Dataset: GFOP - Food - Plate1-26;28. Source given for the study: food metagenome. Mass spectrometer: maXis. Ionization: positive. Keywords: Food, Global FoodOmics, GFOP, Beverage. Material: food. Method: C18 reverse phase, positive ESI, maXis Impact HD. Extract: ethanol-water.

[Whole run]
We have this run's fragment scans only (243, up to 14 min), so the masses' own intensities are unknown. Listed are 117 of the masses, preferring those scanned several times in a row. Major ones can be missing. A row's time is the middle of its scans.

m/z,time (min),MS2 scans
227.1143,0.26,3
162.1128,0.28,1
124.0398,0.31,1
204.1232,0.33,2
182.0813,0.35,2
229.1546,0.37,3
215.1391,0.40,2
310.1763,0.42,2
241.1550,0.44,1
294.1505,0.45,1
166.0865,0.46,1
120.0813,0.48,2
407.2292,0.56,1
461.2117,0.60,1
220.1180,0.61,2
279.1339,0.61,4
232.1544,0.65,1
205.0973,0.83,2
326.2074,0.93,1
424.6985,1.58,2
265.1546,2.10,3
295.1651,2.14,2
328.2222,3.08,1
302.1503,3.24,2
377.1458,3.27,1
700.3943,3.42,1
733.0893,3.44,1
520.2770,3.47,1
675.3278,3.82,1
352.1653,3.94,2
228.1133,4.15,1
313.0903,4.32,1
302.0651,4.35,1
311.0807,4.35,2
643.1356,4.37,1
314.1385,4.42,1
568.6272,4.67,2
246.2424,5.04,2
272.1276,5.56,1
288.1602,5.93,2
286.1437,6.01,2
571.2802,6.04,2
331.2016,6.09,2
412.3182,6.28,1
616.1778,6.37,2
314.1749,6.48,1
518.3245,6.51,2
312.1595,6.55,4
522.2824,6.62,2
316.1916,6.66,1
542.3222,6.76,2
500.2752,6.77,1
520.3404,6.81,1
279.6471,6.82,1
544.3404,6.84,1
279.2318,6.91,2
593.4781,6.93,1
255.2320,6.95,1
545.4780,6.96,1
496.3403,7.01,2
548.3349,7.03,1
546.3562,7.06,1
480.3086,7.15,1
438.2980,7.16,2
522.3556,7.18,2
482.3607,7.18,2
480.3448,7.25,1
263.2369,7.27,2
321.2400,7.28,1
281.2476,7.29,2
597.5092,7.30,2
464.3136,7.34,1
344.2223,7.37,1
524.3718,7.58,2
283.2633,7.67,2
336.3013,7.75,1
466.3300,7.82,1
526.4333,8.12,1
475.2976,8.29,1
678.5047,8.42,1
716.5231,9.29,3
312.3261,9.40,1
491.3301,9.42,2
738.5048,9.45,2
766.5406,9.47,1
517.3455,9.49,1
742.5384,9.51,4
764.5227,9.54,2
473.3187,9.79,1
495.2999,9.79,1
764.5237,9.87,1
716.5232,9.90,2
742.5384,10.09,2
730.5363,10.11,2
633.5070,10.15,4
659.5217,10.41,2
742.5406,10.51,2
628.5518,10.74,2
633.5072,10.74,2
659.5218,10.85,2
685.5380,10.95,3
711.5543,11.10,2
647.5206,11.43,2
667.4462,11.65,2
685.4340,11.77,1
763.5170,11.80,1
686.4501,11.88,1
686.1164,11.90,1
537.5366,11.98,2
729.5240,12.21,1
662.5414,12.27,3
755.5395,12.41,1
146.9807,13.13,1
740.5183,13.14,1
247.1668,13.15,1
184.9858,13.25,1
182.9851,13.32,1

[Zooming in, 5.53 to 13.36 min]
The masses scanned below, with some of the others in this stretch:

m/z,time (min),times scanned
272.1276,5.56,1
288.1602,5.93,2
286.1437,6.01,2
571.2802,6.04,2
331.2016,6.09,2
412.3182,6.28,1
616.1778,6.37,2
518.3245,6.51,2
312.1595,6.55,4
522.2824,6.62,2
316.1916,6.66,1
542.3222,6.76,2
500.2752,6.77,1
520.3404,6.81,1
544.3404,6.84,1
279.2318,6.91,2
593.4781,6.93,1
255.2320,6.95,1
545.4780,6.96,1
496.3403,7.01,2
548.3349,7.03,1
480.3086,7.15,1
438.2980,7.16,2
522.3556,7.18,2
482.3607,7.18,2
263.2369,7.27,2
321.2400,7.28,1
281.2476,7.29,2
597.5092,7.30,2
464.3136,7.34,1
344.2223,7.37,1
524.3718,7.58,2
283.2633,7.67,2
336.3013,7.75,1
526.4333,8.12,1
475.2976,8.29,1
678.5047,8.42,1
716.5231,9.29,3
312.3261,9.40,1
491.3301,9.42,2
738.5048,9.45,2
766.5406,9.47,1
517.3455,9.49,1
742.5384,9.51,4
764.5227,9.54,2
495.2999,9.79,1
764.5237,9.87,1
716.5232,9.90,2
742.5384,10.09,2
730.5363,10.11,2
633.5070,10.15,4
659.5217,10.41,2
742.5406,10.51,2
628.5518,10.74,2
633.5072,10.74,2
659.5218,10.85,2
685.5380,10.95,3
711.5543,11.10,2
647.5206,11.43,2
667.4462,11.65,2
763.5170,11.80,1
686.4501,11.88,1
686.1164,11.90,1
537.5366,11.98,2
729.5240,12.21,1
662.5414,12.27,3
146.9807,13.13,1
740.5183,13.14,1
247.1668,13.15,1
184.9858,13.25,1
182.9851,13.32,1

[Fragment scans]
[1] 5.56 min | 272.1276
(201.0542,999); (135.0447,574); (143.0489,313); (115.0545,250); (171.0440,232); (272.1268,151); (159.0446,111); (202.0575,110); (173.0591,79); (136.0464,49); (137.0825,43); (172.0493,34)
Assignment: Best ion formula, uncertain: C16H18NO3+. This scan alone may not settle the call.
Assigned peaks: 115.0545: C9H7+ (loss of C7H11NO3) | 135.0447: C8H7O2+ (loss of C8H11NO) | 143.0489: C10H7O+ (loss of C6H11NO2) | 159.0446: C10H7O2+ (loss of C6H11NO) | 171.0440: C11H7O2+ (loss of C5H11NO) | 272.1268: C16H18NO3+ (precursor)

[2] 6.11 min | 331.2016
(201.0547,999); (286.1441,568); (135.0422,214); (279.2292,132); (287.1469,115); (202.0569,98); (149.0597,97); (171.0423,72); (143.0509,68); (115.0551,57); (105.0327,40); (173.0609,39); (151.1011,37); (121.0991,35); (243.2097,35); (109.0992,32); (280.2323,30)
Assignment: Best ion formula, uncertain: C19H27N2O3+. Another ion of the same compound would help confirm this.
Assigned peaks: 115.0551: C9H7+ | 149.0597: C9H9O2+ (loss of C10H18N2O) | 201.0547: C12H9O3+ (loss of C7H18N2) | 286.1441: C17H20NO3+ (loss of C2H7N)

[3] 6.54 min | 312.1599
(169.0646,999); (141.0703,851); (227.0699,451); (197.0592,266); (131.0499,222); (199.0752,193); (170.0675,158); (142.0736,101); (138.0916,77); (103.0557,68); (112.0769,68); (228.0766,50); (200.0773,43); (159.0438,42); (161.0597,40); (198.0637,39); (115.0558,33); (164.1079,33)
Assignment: The ion is C19H22NO3+. Class: Benzodioxoles. This scan alone may not settle the call.
Assigned peaks: 112.0769: C6H10NO+ | 131.0499: C9H7O+ (loss of C10H15NO2) | 138.0916: C8H12NO+ (loss of C11H10O2) | 141.0703: C11H9+ (loss of C8H13NO3) | 159.0438: C10H7O2+ (loss of C9H15NO) | 169.0646: C12H9O+ (loss of C7H13NO2)

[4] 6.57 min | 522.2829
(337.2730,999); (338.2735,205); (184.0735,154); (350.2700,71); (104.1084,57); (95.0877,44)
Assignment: Best ion formula, uncertain: C24H45NO9P+. This scan alone may not settle the call.

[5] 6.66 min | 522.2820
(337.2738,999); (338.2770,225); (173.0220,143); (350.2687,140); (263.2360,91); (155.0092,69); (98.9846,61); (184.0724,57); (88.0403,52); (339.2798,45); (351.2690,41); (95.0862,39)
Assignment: The ion is C24H45NO9P+. Class: Glycerophospholipids.
Assigned peaks: 88.0403: C3H6NO2+ | 98.9846: H4O4P+ | 173.0220: C3H10O6P+ | 337.2738: C21H37O3+ (loss of C3H8NO6P) | 351.2690: C18H40O4P+ (loss of C6H5NO5)

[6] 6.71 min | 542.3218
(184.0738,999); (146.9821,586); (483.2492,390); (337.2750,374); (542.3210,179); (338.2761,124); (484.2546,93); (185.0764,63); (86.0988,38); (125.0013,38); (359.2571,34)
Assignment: Best ion formula, uncertain: C26H50NNaO7P+. Class: Glycerophospholipids.
Assigned peaks: 146.9821: C2H5NaO4P+ | 337.2750: C21H37O3+ | 483.2492: C23H41NaO7P+ (loss of C3H9N) | 542.3210: C26H50NNaO7P+ (precursor)

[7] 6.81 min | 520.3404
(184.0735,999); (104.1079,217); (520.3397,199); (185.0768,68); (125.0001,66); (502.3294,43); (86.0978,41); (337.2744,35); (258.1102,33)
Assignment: LPC 18:2, C26H50NO7P, [M+H]+; lysophosphatidylcholine by its class-specific fragments.
Assigned peaks: 86.0978: C5H12N+ | 104.1079: C5H14NO+ | 125.0001: C2H6O4P+ | 184.0735: C5H15NO4P+ | 502.3294: C26H49NO6P+ (loss of H2O) | 520.3397: C26H51NO7P+ (precursor)

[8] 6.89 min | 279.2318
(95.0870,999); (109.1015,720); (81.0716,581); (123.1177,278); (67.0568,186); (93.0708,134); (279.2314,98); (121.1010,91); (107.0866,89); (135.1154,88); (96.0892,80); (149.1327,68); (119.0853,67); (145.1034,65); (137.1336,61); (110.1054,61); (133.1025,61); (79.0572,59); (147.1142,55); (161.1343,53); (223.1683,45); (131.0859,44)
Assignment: The ion is C18H31O2+. This scan alone may not settle the call.

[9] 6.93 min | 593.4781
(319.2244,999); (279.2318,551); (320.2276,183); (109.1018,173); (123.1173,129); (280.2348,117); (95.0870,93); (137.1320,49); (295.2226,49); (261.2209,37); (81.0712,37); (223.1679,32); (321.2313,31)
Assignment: Best ion formula, uncertain: C36H65O6+.

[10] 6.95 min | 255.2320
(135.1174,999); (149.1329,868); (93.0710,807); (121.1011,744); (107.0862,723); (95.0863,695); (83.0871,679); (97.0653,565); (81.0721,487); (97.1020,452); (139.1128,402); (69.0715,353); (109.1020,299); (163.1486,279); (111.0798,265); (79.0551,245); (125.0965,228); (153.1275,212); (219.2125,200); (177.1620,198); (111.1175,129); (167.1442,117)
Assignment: The ion is C16H31O2+. Class: Fatty Acyls.
Assigned peaks: 79.0551: C6H7+ | 93.0710: C7H9+ | 95.0863: C7H11+ (loss of C9H20O2) | 97.0653: C6H9O+ (loss of C10H22O) | 97.1020: C7H13+ (loss of C9H18O2) | 107.0862: C8H11+ | 109.1020: C8H13+ (loss of C8H18O2) | 111.1175: C8H15+ (loss of C8H16O2) | 121.1011: C9H13+ | 125.0965: C8H13O+ (loss of C8H18O) | 135.1174: C10H15+ | 139.1128: C9H15O+ (loss of C7H16O) | 153.1275: C10H17O+ (loss of C6H14O) | 167.1442: C11H19O+ (loss of C5H12O) | 219.2125: C16H27+ (loss of 2 H2O)

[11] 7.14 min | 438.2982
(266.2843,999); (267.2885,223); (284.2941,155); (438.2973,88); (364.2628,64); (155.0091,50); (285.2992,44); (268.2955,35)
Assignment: Likely the lipid LPE O-16:1 (C21H44NO6P, [M+H]+). This scan alone may not settle the call.
Assigned peaks: 266.2843: C18H36N+ (loss of C3H9O6P) | 364.2628: C18H39NO4P+ (loss of C3H6O2) | 438.2973: C21H45NO6P+ (precursor)

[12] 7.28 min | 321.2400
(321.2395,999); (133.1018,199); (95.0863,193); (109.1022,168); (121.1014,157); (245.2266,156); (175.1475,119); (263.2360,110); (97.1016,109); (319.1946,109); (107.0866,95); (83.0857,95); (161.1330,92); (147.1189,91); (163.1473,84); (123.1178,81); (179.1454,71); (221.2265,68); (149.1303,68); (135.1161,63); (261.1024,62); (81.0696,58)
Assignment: Small ions: 123.1178 C9H15+, 121.1014 C9H13+, 109.1022 C8H13+, 107.0866 C8H11+, 97.1016 C7H13+, 95.0863 C7H11+, 83.0857 C6H11+, 81.0696 C6H9+.

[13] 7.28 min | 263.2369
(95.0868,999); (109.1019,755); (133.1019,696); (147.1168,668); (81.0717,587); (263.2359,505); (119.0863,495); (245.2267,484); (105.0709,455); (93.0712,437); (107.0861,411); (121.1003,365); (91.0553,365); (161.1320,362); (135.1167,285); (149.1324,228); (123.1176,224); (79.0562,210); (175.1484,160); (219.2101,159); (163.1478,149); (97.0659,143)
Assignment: Losses from the precursor: H2O to 245.2267. Small ions: 149.1324 C11H17+, 147.1168 C11H15+, 135.1167 C10H15+, 133.1019 C10H13+, 123.1176 C9H15+, 119.0863 C9H11+, 109.1019 C8H13+, 107.0861 C8H11+, 105.0709 C8H9+, 97.0659 C6H9O+, 91.0553 C7H7+.

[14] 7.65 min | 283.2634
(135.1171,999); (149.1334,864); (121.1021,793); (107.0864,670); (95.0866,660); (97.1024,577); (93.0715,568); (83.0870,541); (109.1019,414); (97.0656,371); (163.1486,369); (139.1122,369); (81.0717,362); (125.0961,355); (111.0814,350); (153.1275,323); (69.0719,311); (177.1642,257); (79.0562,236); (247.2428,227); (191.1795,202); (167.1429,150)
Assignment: C18H35O2+; most likely C18H34O2 as [M+H]+. No structure assigned. Class: Fatty Acyls.
Assigned peaks: 95.0866: C7H11+ (loss of C11H24O2) | 97.0656: C6H9O+ (loss of C12H26O) | 97.1024: C7H13+ (loss of C11H22O2) | 107.0864: C8H11+ | 109.1019: C8H13+ (loss of C10H22O2) | 111.0814: C7H11O+ (loss of C11H24O) | 121.1021: C9H13+ | 125.0961: C8H13O+ (loss of C10H22O) | 135.1171: C10H15+ | 139.1122: C9H15O+ (loss of C9H20O) | 149.1334: C11H17+ | 153.1275: C10H17O+ (loss of C8H18O) | 167.1429: C11H19O+ (loss of C7H16O) | 247.2428: C18H31+ (loss of 2 H2O)

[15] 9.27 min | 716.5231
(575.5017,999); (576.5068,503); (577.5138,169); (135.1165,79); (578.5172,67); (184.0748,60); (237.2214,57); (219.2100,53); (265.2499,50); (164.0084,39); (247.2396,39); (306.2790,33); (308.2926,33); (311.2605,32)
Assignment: The ion is C39H75NO8P+.

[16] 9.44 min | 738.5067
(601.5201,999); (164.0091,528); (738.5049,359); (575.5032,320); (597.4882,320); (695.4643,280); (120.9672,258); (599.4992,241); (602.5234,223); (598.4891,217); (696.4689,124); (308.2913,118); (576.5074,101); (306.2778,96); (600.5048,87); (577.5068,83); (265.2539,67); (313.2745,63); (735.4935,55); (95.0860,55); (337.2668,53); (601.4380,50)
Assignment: C39H74NNaO8P+; most likely C39H74NO8P as [M+Na]+. No structure assigned. Class: Glycerophospholipids.
Assigned peaks: 95.0860: C7H11+ | 164.0091: C2H8NNaO4P+ | 265.2539: C18H33O+ | 306.2778: C18H37NNaO+ | 313.2745: C19H37O3+ | 575.5032: C35H68NaO4+ (loss of C4H6NO4P) | 601.5201: C37H70NaO4+ (loss of C2H4NO4P) | 695.4643: C37H69NaO8P+ (loss of C2H5N) | 738.5049: C39H74NNaO8P+ (precursor)

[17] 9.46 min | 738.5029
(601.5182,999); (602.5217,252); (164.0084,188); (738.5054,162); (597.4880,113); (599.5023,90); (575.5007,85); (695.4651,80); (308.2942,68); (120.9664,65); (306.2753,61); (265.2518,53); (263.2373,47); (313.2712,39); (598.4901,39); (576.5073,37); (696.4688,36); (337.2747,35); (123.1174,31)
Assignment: C39H74NNaO8P+; most likely C39H74NO8P as [M+Na]+. No structure assigned. Class: Glycerophospholipids.
Assigned peaks: 164.0084: C2H8NNaO4P+ | 263.2373: C18H31O+ | 265.2518: C16H34NaO+ | 308.2942: C18H39NNaO+ | 597.4880: C37H66NaO4+ (loss of C2H8NO4P) | 599.5023: C37H68NaO4+ (loss of C2H6NO4P) | 601.5182: C37H70NaO4+ (loss of C2H4NO4P) | 695.4651: C37H69NaO8P+ (loss of C2H5N) | 738.5054: C39H74NNaO8P+ (precursor)

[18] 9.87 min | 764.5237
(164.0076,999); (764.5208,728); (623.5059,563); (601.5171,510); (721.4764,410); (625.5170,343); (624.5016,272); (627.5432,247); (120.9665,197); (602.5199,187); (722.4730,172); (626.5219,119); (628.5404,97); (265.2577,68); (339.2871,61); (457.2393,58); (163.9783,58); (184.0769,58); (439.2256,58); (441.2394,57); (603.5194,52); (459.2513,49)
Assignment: The ion is C41H76NNaO8P+. Class: Glycerophospholipids.
Assigned peaks: 184.0769: C12H10NO+ | 339.2871: C19H40NaO3+ | 441.2394: C21H39NaO6P+ | 601.5171: C37H70NaO4+ (loss of C4H6NO4P) | 722.4730: C38H70NNaO8P+ (loss of C3H6) | 764.5208: C41H76NNaO8P+ (precursor)

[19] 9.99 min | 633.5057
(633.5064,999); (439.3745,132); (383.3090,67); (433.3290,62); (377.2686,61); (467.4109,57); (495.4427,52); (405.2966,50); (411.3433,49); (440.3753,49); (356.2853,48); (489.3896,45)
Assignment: The ion is C37H70NaO6+. This scan alone may not settle the call.

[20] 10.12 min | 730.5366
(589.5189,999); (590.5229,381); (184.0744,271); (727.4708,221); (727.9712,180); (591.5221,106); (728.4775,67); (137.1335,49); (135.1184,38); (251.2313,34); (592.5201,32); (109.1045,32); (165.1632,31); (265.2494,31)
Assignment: The ion is C40H77NO8P+.

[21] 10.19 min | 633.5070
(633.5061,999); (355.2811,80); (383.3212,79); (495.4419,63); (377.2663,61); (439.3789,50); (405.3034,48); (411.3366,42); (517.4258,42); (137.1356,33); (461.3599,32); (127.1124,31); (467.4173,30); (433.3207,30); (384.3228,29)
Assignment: The ion is C37H70NaO6+. This scan alone may not settle the call.

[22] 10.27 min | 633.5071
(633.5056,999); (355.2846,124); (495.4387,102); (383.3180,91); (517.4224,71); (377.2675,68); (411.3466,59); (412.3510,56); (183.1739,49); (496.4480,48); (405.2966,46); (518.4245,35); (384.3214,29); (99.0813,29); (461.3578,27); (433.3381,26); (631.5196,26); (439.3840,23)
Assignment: C37H70NaO6+; most likely C37H70O6 as [M+Na]+. No structure assigned. Class: Glycerolipids. This scan alone may not settle the call.
Assigned peaks: 99.0813: C6H11O+ | 377.2675: C21H38NaO4+ | 383.3180: C23H43O4+ | 411.3466: C23H48NaO4+ | 495.4387: C29H60NaO4+ (loss of C8H10O2) | 633.5056: C37H70NaO6+ (precursor)

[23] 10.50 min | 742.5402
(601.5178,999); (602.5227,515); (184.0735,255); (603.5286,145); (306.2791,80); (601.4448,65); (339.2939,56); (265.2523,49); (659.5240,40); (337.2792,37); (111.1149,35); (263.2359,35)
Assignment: The ion is C41H77NO8P+.

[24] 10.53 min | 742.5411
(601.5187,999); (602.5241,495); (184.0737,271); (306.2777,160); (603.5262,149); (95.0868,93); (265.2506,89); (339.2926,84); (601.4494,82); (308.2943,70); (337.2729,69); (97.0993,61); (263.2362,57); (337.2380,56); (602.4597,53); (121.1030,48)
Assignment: Best ion formula, uncertain: C41H77NO8P+. This scan alone may not settle the call.

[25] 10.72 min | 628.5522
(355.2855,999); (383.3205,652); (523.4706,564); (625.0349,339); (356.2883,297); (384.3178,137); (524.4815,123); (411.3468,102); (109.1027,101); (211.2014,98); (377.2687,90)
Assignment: The ion is C37H74NO6+. Another ion of the same compound would help confirm this.

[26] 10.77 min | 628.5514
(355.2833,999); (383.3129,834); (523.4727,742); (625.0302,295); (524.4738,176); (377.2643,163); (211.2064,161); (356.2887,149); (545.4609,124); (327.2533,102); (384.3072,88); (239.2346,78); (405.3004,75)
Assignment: The ion is C37H74NO6+. Another ion of the same compound would help confirm this.

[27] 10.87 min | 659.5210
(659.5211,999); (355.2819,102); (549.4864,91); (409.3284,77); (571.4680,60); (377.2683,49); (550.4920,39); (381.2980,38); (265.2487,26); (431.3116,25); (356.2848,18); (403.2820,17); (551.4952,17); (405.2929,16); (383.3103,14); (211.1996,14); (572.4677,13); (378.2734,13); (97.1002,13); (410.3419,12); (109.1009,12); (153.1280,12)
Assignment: Small ions: 153.1280 C10H17O+, 109.1009 C8H13+.

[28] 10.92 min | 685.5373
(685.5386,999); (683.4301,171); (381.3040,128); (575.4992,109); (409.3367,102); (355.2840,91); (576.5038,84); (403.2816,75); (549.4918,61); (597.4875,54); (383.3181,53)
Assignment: Best ion formula, uncertain: C41H74NaO6+. This scan alone may not settle the call.

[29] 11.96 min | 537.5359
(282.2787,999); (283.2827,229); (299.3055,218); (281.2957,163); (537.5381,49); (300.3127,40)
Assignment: Best ion formula, uncertain: C34H69N2O2+. This scan alone may not settle the call.

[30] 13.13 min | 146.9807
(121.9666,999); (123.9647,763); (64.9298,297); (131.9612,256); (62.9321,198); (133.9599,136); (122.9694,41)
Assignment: Reads as inorganic or metal-containing ion.

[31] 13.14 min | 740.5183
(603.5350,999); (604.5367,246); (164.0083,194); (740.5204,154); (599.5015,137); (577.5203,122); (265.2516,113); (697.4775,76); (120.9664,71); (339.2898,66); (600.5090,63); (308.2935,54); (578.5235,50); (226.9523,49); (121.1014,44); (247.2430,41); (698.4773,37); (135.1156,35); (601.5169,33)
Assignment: The ion is C41H75NO8P+. Class: Glycerophospholipids. This scan alone may not settle the call.
Assigned peaks: 121.1014: C9H13+ | 247.2430: C18H31+ | 339.2898: C21H39O3+ | 577.5203: C37H69O4+ (loss of C4H6NO4P) | 603.5350: C39H71O4+ (loss of C2H4NO4P) | 740.5204: C41H75NO8P+ (precursor)

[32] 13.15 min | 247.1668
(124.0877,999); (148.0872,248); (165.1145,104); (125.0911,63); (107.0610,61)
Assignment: Best ion formula, uncertain: C12H19N6+.
Assigned peaks: 107.0610: C6H7N2+ (loss of C6H12N4) | 124.0877: C6H10N3+ (loss of C6H9N3) | 148.0872: C8H10N3+ (loss of C4H9N3) | 165.1145: C8H13N4+ (loss of C4H6N2)

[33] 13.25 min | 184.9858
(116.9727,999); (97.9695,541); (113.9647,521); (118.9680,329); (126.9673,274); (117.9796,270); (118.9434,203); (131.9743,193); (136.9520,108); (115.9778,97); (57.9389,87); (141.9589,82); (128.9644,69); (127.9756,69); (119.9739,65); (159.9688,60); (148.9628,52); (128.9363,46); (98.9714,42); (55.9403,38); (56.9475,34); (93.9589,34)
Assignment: Reads as inorganic or metal-containing ion.

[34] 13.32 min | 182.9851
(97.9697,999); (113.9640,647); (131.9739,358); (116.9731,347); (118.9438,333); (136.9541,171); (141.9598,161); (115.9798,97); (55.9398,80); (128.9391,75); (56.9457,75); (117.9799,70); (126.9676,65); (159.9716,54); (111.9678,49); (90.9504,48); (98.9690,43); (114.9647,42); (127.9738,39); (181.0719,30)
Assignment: Reads as inorganic or metal-containing ion.

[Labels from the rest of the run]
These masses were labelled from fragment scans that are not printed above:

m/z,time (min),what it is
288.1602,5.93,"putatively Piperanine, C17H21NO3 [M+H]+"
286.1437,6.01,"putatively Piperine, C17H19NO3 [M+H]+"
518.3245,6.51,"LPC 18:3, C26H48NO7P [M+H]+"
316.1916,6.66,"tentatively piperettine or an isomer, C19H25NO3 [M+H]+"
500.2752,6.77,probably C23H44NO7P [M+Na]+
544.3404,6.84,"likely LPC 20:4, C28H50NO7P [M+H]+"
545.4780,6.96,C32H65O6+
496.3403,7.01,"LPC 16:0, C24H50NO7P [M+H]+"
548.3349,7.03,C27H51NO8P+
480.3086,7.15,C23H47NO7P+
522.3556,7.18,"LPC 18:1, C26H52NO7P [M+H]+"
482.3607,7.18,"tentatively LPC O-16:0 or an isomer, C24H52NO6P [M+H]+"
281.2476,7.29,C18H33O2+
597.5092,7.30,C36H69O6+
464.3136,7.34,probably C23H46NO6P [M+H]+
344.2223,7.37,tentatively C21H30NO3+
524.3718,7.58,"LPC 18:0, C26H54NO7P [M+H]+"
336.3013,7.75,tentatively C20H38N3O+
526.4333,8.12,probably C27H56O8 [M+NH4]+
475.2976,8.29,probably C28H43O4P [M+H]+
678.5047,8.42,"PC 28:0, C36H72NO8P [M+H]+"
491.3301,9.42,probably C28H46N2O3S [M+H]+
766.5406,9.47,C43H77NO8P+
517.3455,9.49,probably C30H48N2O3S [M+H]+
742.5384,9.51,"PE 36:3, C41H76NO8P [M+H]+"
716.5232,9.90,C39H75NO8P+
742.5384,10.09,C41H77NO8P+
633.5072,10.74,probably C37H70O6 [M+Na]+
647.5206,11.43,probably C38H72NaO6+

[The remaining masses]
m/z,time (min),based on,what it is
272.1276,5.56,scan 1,tentatively C16H18NO3+
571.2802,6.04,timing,probably [2M+H]+ of the molecule that gives 286.1437 (putatively Piperine)
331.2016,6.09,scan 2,tentatively C19H27N2O3+
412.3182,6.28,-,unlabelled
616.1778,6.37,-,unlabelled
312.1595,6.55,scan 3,probably C19H22NO3+
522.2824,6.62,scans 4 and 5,tentatively C24H45NO9P+
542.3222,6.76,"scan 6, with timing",probably [M+Na]+ of the molecule that gives 520.3404 (LPC 18:2)
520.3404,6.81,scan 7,"LPC 18:2, C26H50NO7P [M+H]+"
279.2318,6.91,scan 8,probably C18H31O2+
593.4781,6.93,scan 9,tentatively C36H65O6+
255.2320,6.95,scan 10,C16H31O2+
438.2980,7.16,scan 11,"likely LPE O-16:1, C21H44NO6P [M+H]+"
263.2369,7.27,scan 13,unlabelled
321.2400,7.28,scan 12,unlabelled
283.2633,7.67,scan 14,probably C18H34O2 [M+H]+
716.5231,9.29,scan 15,probably C39H75NO8P+
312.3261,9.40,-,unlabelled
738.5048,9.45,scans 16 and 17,probably C39H74NO8P [M+Na]+
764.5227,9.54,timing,probably [M+Na]+ of the molecule that gives 742.5384 (PE 36:3)
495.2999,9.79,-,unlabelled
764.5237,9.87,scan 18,C41H76NNaO8P+
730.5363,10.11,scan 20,probably C40H77NO8P+
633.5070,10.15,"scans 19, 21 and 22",probably C37H70O6 [M+Na]+
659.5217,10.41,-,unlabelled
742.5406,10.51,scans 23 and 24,probably C41H77NO8P+
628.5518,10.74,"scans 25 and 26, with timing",probably [M+NH4]+ of the molecule that gives 633.5072 (C37H70O6)
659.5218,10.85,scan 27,unlabelled
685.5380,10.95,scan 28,tentatively C41H74NaO6+
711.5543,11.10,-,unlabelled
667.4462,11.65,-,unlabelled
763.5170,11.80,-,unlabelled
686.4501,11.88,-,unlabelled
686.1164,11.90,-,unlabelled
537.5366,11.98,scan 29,tentatively C34H69N2O2+
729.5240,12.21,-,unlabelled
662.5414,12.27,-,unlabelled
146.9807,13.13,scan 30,probably an inorganic or metal-containing ion
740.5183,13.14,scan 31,probably C41H75NO8P+
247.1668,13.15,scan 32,tentatively C12H19N6+
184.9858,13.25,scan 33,probably an inorganic or metal-containing ion
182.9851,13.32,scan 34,probably an inorganic or metal-containing ion

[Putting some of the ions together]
- At 6.01 min, 2 masses probably come from one molecule, putatively Piperine (C17H19NO3): 286.1437 [M+H]+ and 571.2802 [2M+H]+.
- At 6.81 min, 2 masses probably come from one molecule, LPC 18:2 (C26H50NO7P): 520.3404 [M+H]+ and 542.3222 [M+Na]+.
- At 9.51 min, 2 masses probably come from one molecule, PE 36:3 (C41H76NO8P): 742.5384 [M+H]+ and 764.5227 [M+Na]+.
- At 10.74 min, 2 masses probably come from one molecule, C37H70O6: 633.5072 [M+Na]+ and 628.5518 [M+NH4]+.